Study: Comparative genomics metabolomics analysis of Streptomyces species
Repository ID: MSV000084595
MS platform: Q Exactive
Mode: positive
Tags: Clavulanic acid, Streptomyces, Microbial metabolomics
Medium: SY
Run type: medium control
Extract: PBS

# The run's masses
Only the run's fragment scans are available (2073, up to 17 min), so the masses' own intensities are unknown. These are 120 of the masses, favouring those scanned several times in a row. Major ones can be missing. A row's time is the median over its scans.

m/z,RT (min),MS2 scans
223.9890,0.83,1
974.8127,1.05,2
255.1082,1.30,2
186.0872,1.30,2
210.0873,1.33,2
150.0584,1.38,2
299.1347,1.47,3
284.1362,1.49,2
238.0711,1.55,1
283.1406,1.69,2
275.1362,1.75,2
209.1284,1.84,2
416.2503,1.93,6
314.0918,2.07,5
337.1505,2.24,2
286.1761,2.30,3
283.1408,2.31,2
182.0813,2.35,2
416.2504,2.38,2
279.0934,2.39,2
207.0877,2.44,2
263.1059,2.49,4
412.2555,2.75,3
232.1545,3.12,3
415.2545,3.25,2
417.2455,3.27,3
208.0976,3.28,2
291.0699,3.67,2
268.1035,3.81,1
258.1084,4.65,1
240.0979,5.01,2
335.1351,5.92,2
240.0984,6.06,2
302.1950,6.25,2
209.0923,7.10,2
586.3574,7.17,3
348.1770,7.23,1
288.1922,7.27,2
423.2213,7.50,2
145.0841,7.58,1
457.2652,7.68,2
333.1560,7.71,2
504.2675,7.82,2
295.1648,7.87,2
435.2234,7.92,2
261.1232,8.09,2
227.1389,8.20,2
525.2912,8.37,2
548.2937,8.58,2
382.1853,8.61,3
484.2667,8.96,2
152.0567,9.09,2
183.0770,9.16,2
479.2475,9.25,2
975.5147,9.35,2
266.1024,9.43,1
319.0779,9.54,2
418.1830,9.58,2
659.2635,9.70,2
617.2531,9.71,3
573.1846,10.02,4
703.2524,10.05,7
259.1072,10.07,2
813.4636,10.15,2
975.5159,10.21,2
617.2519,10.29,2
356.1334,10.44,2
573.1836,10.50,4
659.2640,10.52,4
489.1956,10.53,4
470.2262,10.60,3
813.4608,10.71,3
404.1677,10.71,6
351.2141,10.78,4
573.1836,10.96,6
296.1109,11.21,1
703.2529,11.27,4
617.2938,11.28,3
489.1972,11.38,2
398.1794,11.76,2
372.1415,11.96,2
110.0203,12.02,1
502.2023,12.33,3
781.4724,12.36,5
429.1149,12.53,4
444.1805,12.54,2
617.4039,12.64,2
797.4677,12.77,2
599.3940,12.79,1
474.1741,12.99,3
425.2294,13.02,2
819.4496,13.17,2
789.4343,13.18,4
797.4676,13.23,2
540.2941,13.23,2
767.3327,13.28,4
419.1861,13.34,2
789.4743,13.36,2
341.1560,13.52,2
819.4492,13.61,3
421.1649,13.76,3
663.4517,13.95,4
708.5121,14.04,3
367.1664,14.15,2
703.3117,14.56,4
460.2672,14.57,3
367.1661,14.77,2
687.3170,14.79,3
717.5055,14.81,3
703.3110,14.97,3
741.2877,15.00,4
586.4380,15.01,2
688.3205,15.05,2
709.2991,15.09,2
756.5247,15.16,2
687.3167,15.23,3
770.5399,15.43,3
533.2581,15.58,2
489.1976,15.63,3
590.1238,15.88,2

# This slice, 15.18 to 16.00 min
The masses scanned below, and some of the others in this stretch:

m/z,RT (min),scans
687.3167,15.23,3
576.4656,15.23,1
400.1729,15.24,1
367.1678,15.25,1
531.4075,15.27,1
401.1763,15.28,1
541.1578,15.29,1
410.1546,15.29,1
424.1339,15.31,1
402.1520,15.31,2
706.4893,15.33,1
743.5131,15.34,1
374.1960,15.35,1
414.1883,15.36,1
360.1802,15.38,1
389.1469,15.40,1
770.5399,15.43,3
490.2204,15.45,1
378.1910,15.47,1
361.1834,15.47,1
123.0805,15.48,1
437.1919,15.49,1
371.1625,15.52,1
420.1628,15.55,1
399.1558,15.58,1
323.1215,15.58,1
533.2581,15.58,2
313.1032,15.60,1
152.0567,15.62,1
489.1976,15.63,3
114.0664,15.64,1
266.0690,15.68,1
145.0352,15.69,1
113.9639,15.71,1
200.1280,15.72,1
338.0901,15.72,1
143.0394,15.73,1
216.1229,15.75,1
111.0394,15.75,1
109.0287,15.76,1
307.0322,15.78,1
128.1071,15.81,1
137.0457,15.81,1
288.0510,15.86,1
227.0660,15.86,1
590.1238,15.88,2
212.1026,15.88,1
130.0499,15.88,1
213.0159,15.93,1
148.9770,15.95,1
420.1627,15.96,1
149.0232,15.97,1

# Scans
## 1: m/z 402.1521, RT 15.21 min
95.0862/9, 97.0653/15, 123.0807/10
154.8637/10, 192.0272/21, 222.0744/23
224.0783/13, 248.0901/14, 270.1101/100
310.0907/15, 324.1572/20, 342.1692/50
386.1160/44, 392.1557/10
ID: The ion is C19H25NNaO7+. Another ion of the same compound would help confirm this.
Fragment ions:
  m/z 95.0862 C7H11+
  m/z 97.0653 C6H9O+
  m/z 123.0807 C8H11O+
  m/z 192.0272 C7H7NNaO4+
  m/z 222.0744 C9H13NNaO4+
  m/z 248.0901 C11H15NNaO4+
  m/z 270.1101 C14H17NNaO3+
  m/z 310.0907 C12H17NNaO7+ loss of C7H8
  m/z 324.1572 C18H23NNaO3+ loss of CH2O4

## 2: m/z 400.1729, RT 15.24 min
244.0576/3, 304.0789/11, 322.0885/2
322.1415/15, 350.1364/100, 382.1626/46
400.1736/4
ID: Tentative composition C20H27NNaO6+. Another ion of the same compound would help confirm this.
Fragment ions:
  m/z 304.0789 C13H15NNaO6+ loss of C7H12
  m/z 322.1415 C18H21NNaO3+ loss of C2H6O3
  m/z 382.1626 C20H25NNaO5+ loss of H2O
  m/z 400.1736 C20H27NNaO6+ (precursor)

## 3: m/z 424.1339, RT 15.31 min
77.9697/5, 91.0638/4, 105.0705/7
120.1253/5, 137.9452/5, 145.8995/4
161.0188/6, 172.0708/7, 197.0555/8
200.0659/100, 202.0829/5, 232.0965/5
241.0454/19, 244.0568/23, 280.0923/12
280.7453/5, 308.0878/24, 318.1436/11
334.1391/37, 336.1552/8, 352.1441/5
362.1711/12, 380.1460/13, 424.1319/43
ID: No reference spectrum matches. No formula scored well. Losses from the precursor: CO2 to 380.1460. Low-mass fragments fit 105.0705 C8H9+.

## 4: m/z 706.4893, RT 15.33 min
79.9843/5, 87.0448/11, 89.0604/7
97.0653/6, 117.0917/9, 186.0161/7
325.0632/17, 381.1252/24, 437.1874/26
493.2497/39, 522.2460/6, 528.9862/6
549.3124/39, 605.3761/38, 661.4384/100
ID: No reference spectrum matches. No formula scored well. Low-mass fragments fit 117.0917 C6H13O2+, 97.0653 C6H9O+, 89.0604 C4H9O2+, 87.0448 C4H7O2+.

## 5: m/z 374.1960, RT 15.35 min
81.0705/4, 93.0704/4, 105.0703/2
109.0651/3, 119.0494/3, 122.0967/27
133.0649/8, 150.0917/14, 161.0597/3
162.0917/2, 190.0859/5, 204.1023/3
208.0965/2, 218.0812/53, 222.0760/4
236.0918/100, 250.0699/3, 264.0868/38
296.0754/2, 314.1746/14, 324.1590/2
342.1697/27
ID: The ion is C21H28NO5+.
Fragment ions:
  m/z 122.0967 C8H12N+
  m/z 133.0649 C9H9O+
  m/z 150.0917 C9H12NO+
  m/z 190.0859 C11H12NO2+
  m/z 218.0812 C12H12NO3+
  m/z 236.0918 C12H14NO4+
  m/z 264.0868 C13H14NO5+
  m/z 314.1746 C19H24NO3+ loss of C2H4O2
  m/z 342.1697 C20H24NO4+ loss of CH4O

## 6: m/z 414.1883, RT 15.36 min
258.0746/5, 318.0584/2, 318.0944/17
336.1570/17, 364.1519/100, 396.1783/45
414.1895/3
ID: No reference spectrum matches. Formula candidates: C21H29NNaO6+ 0.62; C16H33NO9P+ 0.25. If right, neutral C21H29NO6, [M+Na]+. If C21H29NNaO6+: peaks explained: 396.1783 C21H27NNaO5+, 336.1570 C19H23NNaO3+, 318.0944 C14H17NNaO6+, 258.0746 C12H13NNaO4+. Losses from the precursor: H2O to 396.1783.

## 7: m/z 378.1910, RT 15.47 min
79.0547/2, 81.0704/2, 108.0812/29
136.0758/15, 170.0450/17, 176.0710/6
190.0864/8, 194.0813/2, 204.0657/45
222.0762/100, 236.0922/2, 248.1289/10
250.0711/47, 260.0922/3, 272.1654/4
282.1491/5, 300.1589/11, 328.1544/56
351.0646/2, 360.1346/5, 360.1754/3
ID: Ion C20H28NO6+, likely [M+H]+ of C20H27NO6; structure open.
Fragment ions:
  m/z 108.0812 C7H10N+
  m/z 136.0758 C8H10NO+
  m/z 170.0450 C7H8NO4+
  m/z 176.0710 C10H10NO2+
  m/z 190.0864 C11H12NO2+
  m/z 204.0657 C11H10NO3+
  m/z 222.0762 C11H12NO4+
  m/z 248.1289 C14H18NO3+
  m/z 250.0711 C12H12NO5+
  m/z 282.1491 C18H20NO2+
  m/z 300.1589 C18H22NO3+ loss of C2H6O3
  m/z 328.1544 C19H22NO4+

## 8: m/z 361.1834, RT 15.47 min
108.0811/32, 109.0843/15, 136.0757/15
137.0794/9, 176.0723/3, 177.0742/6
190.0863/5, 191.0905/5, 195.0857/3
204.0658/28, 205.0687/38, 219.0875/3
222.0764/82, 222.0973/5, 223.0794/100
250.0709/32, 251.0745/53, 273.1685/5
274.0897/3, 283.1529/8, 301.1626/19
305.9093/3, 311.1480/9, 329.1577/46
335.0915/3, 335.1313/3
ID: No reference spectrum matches. No formula scored well. Losses from the precursor: CH4O to 329.1577, C2H4O2 to 301.1626. Low-mass fragments fit 136.0757 C8H10NO+, 108.0811 C7H10N+.

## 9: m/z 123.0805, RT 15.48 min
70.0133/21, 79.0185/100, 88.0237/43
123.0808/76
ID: Ion C8H11O+, likely [M+H]+ of C8H10O; structure open.
Fragment ions:
  m/z 79.0185 C5H3O+ loss of C3H8
  m/z 123.0808 C8H11O+ (precursor)

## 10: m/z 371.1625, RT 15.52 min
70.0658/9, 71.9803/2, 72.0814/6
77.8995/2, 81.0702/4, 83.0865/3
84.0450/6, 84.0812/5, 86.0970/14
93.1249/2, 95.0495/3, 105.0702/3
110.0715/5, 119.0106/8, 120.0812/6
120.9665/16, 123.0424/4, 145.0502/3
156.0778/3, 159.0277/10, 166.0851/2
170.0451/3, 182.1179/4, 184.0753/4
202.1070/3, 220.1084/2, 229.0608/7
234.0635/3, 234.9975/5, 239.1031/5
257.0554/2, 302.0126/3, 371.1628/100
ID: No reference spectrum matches. No formula scored well. Low-mass fragments fit 170.0451 C7H8NO4+, 145.0502 C6H9O4+, 120.0812 C8H10N+, 110.0715 C5H8N3+, 105.0702 C8H9+, 95.0495 C6H7O+, 86.0970 C5H12N+, 84.0812 C5H10N+, 84.0450 C4H6NO+, 81.0702 C6H9+, 72.0814 C4H10N+, 70.0658 C4H8N+.

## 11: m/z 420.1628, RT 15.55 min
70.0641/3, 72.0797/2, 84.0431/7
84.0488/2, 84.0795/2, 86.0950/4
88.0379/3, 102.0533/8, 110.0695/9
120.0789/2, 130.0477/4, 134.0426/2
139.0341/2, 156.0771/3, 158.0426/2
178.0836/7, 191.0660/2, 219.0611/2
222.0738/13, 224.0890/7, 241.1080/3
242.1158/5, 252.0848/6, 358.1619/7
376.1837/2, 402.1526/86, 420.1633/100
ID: Ion C19H27NNaO8+, likely [M+Na]+ of C19H27NO8; structure open.
Fragment ions:
  m/z 84.0431 C2H7NNaO+
  m/z 130.0477 C3H9NNaO3+
  m/z 178.0836 C8H13NNaO2+
  m/z 222.0738 C9H13NNaO4+
  m/z 224.0890 C9H15NNaO4+
  m/z 242.1158 C13H17NNaO2+
  m/z 252.0848 C10H15NNaO5+
  m/z 358.1619 C18H25NNaO5+ loss of CH2O3
  m/z 402.1526 C19H25NNaO7+ loss of H2O
  m/z 420.1633 C19H27NNaO8+ (precursor)

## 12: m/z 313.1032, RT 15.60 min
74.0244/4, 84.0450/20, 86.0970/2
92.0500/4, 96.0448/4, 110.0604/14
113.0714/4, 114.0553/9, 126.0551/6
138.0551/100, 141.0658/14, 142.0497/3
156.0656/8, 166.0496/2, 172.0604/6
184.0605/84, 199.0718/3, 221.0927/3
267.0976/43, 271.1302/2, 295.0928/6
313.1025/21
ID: The ion is C13H17N2O7+.
Fragment ions:
  m/z 84.0450 C4H6NO+
  m/z 92.0500 C6H6N+
  m/z 110.0604 C6H8NO+
  m/z 114.0553 C5H8NO2+
  m/z 126.0551 C6H8NO2+
  m/z 138.0551 C7H8NO2+
  m/z 141.0658 C6H9N2O2+
  m/z 156.0656 C7H10NO3+
  m/z 172.0604 C7H10NO4+
  m/z 184.0605 C8H10NO4+
  m/z 267.0976 C12H15N2O5+ loss of CH2O2
  m/z 295.0928 C13H15N2O6+ loss of H2O
  m/z 313.1025 C13H17N2O7+ (precursor)

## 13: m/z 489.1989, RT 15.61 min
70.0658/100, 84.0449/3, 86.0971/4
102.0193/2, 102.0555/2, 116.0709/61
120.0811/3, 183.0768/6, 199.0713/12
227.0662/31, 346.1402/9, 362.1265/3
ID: Ion C23H29N4O8+, likely [M+H]+ of C23H28N4O8; structure open.
Fragment ions:
  m/z 70.0658 C4H8N+
  m/z 86.0971 C5H12N+
  m/z 116.0709 C5H10NO2+
  m/z 183.0768 C8H11N2O3+
  m/z 199.0713 C8H11N2O4+
  m/z 227.0662 C9H11N2O5+
  m/z 346.1402 C17H20N3O5+
Structure candidates for C23H28N4O8 [M+H]+, most likely first:
  O=C(O)CC(NC(=O)C1CCC(=O)N1)C(=O)NC(Cc1ccccc1)C(=O)N1CCCC1C(=O)O (in silico): 0.13
  not listed: 0.87

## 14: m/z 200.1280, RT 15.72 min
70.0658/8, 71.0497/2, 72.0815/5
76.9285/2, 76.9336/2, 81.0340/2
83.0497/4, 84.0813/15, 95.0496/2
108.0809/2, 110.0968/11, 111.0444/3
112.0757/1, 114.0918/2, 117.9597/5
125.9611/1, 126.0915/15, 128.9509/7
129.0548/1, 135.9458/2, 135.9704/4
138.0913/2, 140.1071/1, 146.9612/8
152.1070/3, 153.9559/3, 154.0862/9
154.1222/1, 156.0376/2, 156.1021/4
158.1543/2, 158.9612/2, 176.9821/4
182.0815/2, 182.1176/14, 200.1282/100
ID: The ion is C10H18NO3+.
Fragment ions:
  m/z 70.0658 C4H8N+
  m/z 71.0497 C4H7O+
  m/z 72.0815 C4H10N+
  m/z 81.0340 C5H5O+
  m/z 83.0497 C5H7O+
  m/z 84.0813 C5H10N+
  m/z 95.0496 C6H7O+
  m/z 108.0809 C7H10N+ loss of C3H8O3
  m/z 110.0968 C7H12N+ loss of C3H6O3
  m/z 111.0444 C6H7O2+ loss of C4H11NO
  m/z 112.0757 C6H10NO+ loss of C4H8O2
  m/z 114.0918 C6H12NO+ loss of C4H6O2
  m/z 126.0915 C7H12NO+ loss of C3H6O2
  m/z 129.0548 C6H9O3+ loss of C4H9N
  m/z 138.0913 C8H12NO+ loss of C2H6O2
  m/z 140.1071 C8H14NO+ loss of C2H4O2
  m/z 152.1070 C9H14NO+ loss of CH4O2
  m/z 154.0862 C8H12NO2+ loss of C2H6O
  m/z 154.1222 C9H16NO+ loss of CH2O2
  m/z 156.1021 C8H14NO2+ loss of C2H4O
  m/z 182.1176 C10H16NO2+ loss of H2O
  m/z 200.1282 C10H18NO3+ (precursor)

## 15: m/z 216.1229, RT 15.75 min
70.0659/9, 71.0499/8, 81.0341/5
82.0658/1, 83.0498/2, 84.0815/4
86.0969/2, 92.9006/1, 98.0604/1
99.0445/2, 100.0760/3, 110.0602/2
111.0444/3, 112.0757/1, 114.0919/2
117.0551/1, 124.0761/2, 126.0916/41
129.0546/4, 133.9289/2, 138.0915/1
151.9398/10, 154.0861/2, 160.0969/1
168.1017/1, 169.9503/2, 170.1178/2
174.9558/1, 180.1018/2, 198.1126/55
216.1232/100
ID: The ion is C10H18NO4+.
Fragment ions:
  m/z 70.0659 C4H8N+
  m/z 71.0499 C4H7O+
  m/z 81.0341 C5H5O+
  m/z 84.0815 C5H10N+
  m/z 100.0760 C5H10NO+
  m/z 110.0602 C6H8NO+
  m/z 111.0444 C6H7O2+
  m/z 126.0916 C7H12NO+ loss of C3H6O3
  m/z 129.0546 C6H9O3+ loss of C4H9NO
  m/z 198.1126 C10H16NO3+ loss of H2O
  m/z 216.1232 C10H18NO4+ (precursor)

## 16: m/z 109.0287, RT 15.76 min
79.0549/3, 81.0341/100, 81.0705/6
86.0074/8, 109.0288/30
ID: The ion is C6H5O2+.
Fragment ions:
  m/z 81.0341 C5H5O+ loss of CO
  m/z 109.0288 C6H5O2+ (precursor)
Structure candidates, most likely first:
  1,4-benzoquinone, O=C1C=CC(=O)C=C1 as [M+H]+: 0.23
  1,2-Benzoquinone, O=C1C=CC=CC1=O as [M+H]+: 0.15
  5-Hydroxymethyl-2-furancarboxaldehyde, O=Cc1ccc(CO)o1 as [M+H-H2O]+: 0.14
  Pyrogallol, Oc1cccc(O)c1O as [M+H-H2O]+: 0.04
  Hydroxyquinol, Oc1ccc(O)c(O)c1 as [M+H-H2O]+: 0.03
  not listed: 0.41

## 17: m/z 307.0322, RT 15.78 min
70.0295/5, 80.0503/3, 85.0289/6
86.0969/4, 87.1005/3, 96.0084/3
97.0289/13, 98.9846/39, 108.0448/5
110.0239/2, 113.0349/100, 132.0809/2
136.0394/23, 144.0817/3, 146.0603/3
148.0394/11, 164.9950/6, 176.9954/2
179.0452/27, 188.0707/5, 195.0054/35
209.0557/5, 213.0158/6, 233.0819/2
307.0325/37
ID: The ion is C9H12N2O8P+.
Fragment ions:
  m/z 70.0295 C3H4NO+
  m/z 85.0289 C4H5O2+
  m/z 97.0289 C5H5O2+
  m/z 98.9846 H4O4P+
  m/z 108.0448 C6H6NO+
  m/z 113.0349 C4H5N2O2+
  m/z 136.0394 C7H6NO2+
  m/z 148.0394 C8H6NO2+
  m/z 164.9950 C4H6O5P+
  m/z 179.0452 C8H7N2O3+
  m/z 195.0054 C5H8O6P+
  m/z 209.0557 C9H9N2O4+ loss of H3PO4
  m/z 213.0158 C5H10O7P+ loss of C4H2N2O
  m/z 307.0325 C9H12N2O8P+ (precursor)
Structure candidates for C9H11N2O8P [M+H]+, most likely first:
  O=C1CC2OCC3OC(C4OP(=O)(O)OC34)N2C(=O)N1: 0.11
  O=c1ccn2c(n1)OC1C(OP(=O)(O)O)C(CO)OC12 (in silico): 0.04
  not listed: 0.85

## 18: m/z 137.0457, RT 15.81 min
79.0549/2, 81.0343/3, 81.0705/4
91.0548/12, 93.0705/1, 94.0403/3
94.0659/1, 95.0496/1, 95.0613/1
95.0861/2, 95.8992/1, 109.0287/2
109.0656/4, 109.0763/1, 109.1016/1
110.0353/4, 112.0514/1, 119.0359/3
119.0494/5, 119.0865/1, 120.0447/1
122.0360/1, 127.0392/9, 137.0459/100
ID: Ion C5H5N4O+, likely [M+H]+ of C5H4N4O; structure open.

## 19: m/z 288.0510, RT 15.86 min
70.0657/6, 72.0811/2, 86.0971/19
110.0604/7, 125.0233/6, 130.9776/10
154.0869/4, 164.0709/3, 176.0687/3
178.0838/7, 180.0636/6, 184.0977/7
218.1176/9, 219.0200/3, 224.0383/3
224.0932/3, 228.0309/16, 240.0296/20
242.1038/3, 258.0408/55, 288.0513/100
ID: Tentative composition C9H15NNaO6S+.
Fragment ions:
  m/z 70.0657 C4H8N+
  m/z 72.0811 C4H10N+
  m/z 86.0971 C5H12N+
  m/z 110.0604 C6H8NO+
  m/z 125.0233 C6H5O3+
  m/z 130.9776 C2H4NaO3S+
  m/z 154.0869 C8H12NO2+
  m/z 176.0687 C8H11NNaO2+
  m/z 178.0838 C8H13NNaO2+
  m/z 180.0636 C7H11NNaO3+
  m/z 184.0977 C9H14NO3+
  m/z 228.0309 C7H11NNaO4S+ loss of C2H4O2
  m/z 240.0296 C8H11NNaO4S+ loss of CH4O2
  m/z 258.0408 C8H13NNaO5S+ loss of CH2O
  m/z 288.0513 C9H15NNaO6S+ (precursor)

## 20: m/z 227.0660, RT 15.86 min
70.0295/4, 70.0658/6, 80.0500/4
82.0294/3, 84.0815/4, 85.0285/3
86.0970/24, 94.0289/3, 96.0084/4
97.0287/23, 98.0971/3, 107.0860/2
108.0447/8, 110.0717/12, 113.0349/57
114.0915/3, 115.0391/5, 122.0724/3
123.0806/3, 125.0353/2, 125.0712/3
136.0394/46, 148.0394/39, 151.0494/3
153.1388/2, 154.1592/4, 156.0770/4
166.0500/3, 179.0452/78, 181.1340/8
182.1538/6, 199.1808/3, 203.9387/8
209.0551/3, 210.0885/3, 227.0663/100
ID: The ion is C9H11N2O5+.
Fragment ions:
  m/z 70.0295 C3H4NO+
  m/z 70.0658 C4H8N+
  m/z 80.0500 C5H6N+
  m/z 82.0294 C4H4NO+
  m/z 96.0084 C4H2NO2+
  m/z 97.0287 C5H5O2+
  m/z 108.0447 C6H6NO+
  m/z 113.0349 C4H5N2O2+
  m/z 136.0394 C7H6NO2+ loss of C2H5NO3
  m/z 148.0394 C8H6NO2+ loss of CH5NO3
  m/z 166.0500 C8H8NO3+ loss of CH3NO2
  m/z 179.0452 C8H7N2O3+ loss of CH4O2
  m/z 227.0663 C9H11N2O5+ (precursor)

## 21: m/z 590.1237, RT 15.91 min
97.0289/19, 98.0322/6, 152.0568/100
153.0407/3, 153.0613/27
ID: Ion C19H25N7O13P+, likely [M+H]+ of C19H24N7O13P; structure open.
Fragment ions:
  m/z 97.0289 C5H5O2+
  m/z 152.0568 C5H6N5O+
Structure candidates for C19H24N7O13P [M+H]+, most likely first:
  Nc1nc2c(ncn2C2OC(CO)C(OP(=O)(O)OCC3OC(n4ccc(=O)[nH]c4=O)C(O)C3O)C2O)c(=O)[nH]1: 0.10
  N=c1nc(O)c2ncn(C3OC(COP(=O)(O)OC4C(O)C(CO)OC4n4ccc(O)nc4=O)C(O)C3O)c2[nH]1: 0.06
  Nc1nc2c(ncn2C2OC(COP(=O)(O)OC3C(CO)OC(n4ccc(=O)[nH]c4=O)C3O)C(O)C2O)c(=O)[nH]1: 0.05
  Nc1nc2c(ncn2C2OC(COP(=O)(O)OCC3OC(n4ccc(=O)[nH]c4=O)C(O)C3O)C(O)C2O)c(=O)[nH]1: 0.04
  not listed: 0.75

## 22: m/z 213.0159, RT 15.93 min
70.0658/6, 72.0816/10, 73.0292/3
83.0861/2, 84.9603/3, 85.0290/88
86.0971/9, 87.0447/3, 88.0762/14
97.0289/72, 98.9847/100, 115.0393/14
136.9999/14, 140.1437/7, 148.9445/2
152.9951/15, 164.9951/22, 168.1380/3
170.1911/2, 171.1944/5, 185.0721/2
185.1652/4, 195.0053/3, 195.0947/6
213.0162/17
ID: The ion is C5H10O7P+.
Fragment ions:
  m/z 85.0290 C4H5O2+
  m/z 97.0289 C5H5O2+
  m/z 98.9847 H4O4P+
  m/z 115.0393 C5H7O3+ loss of H3PO4
  m/z 136.9999 C3H6O4P+ loss of C2H4O3
  m/z 152.9951 C3H6O5P+ loss of C2H4O2
  m/z 164.9951 C4H6O5P+ loss of CH4O2
  m/z 213.0162 C5H10O7P+ (precursor)

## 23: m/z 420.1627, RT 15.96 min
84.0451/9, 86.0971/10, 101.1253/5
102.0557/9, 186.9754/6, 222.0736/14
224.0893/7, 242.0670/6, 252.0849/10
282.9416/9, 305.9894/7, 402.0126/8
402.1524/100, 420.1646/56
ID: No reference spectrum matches. Formula candidates: C19H27NNaO8+ 0.86. If right, neutral C19H27NO8, [M+Na]+. If C19H27NNaO8+: fragment formulas: 402.1524 C19H25NNaO7+, 252.0849 C10H15NNaO5+, 242.0670 C10H12NO6+, 224.0893 C9H15NNaO4+, 222.0736 C9H13NNaO4+, 102.0557 C4H8NO2+, 86.0971 C5H12N+, 84.0451 C4H6NO+. Losses from the precursor: H2O to 402.1524.

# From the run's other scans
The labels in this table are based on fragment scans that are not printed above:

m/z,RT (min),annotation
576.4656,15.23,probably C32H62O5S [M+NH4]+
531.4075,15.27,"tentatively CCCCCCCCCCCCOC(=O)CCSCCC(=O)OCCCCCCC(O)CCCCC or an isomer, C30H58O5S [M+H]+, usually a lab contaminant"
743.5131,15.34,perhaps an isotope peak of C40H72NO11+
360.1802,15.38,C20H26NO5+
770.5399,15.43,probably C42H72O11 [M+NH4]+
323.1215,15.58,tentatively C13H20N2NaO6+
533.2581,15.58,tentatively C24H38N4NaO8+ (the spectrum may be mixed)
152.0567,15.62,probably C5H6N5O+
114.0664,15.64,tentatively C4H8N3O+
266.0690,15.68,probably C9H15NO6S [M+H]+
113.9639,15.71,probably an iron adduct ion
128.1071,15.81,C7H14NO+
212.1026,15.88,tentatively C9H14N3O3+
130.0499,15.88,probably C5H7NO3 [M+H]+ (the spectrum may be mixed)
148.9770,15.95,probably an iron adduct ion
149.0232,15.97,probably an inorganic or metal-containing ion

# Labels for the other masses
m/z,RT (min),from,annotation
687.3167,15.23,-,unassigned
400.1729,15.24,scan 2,tentatively C20H27NNaO6+
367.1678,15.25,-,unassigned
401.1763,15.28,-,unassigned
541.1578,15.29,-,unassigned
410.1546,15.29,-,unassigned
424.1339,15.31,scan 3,unassigned
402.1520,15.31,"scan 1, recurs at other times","probably C19H25NNaO7+ (perhaps background, or a peak's tail)"
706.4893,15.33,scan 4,unassigned
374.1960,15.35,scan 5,C21H28NO5+
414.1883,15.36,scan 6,unassigned
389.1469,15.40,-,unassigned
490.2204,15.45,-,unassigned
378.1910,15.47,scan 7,probably C20H27NO6 [M+H]+
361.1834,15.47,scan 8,unassigned
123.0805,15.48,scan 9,probably C8H10O [M+H]+
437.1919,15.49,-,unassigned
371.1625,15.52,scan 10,unassigned
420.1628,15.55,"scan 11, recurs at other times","probably C19H27NO8 [M+Na]+ (perhaps background, or a peak's tail)"
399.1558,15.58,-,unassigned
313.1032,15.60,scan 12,C13H17N2O7+
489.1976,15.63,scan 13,probably C23H28N4O8 [M+H]+
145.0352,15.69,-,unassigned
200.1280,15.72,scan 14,C10H18NO3+
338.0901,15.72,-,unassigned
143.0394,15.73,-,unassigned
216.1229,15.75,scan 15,C10H18NO4+
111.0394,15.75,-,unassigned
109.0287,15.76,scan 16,C6H5O2+
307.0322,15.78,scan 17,C9H12N2O8P+
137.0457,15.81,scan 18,probably C5H4N4O [M+H]+
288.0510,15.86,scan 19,tentatively C9H15NNaO6S+
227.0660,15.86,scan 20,C9H11N2O5+
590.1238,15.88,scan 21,probably C19H24N7O13P [M+H]+
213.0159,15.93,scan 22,C5H10O7P+
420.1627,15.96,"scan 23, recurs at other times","unassigned (perhaps background, or a peak's tail)"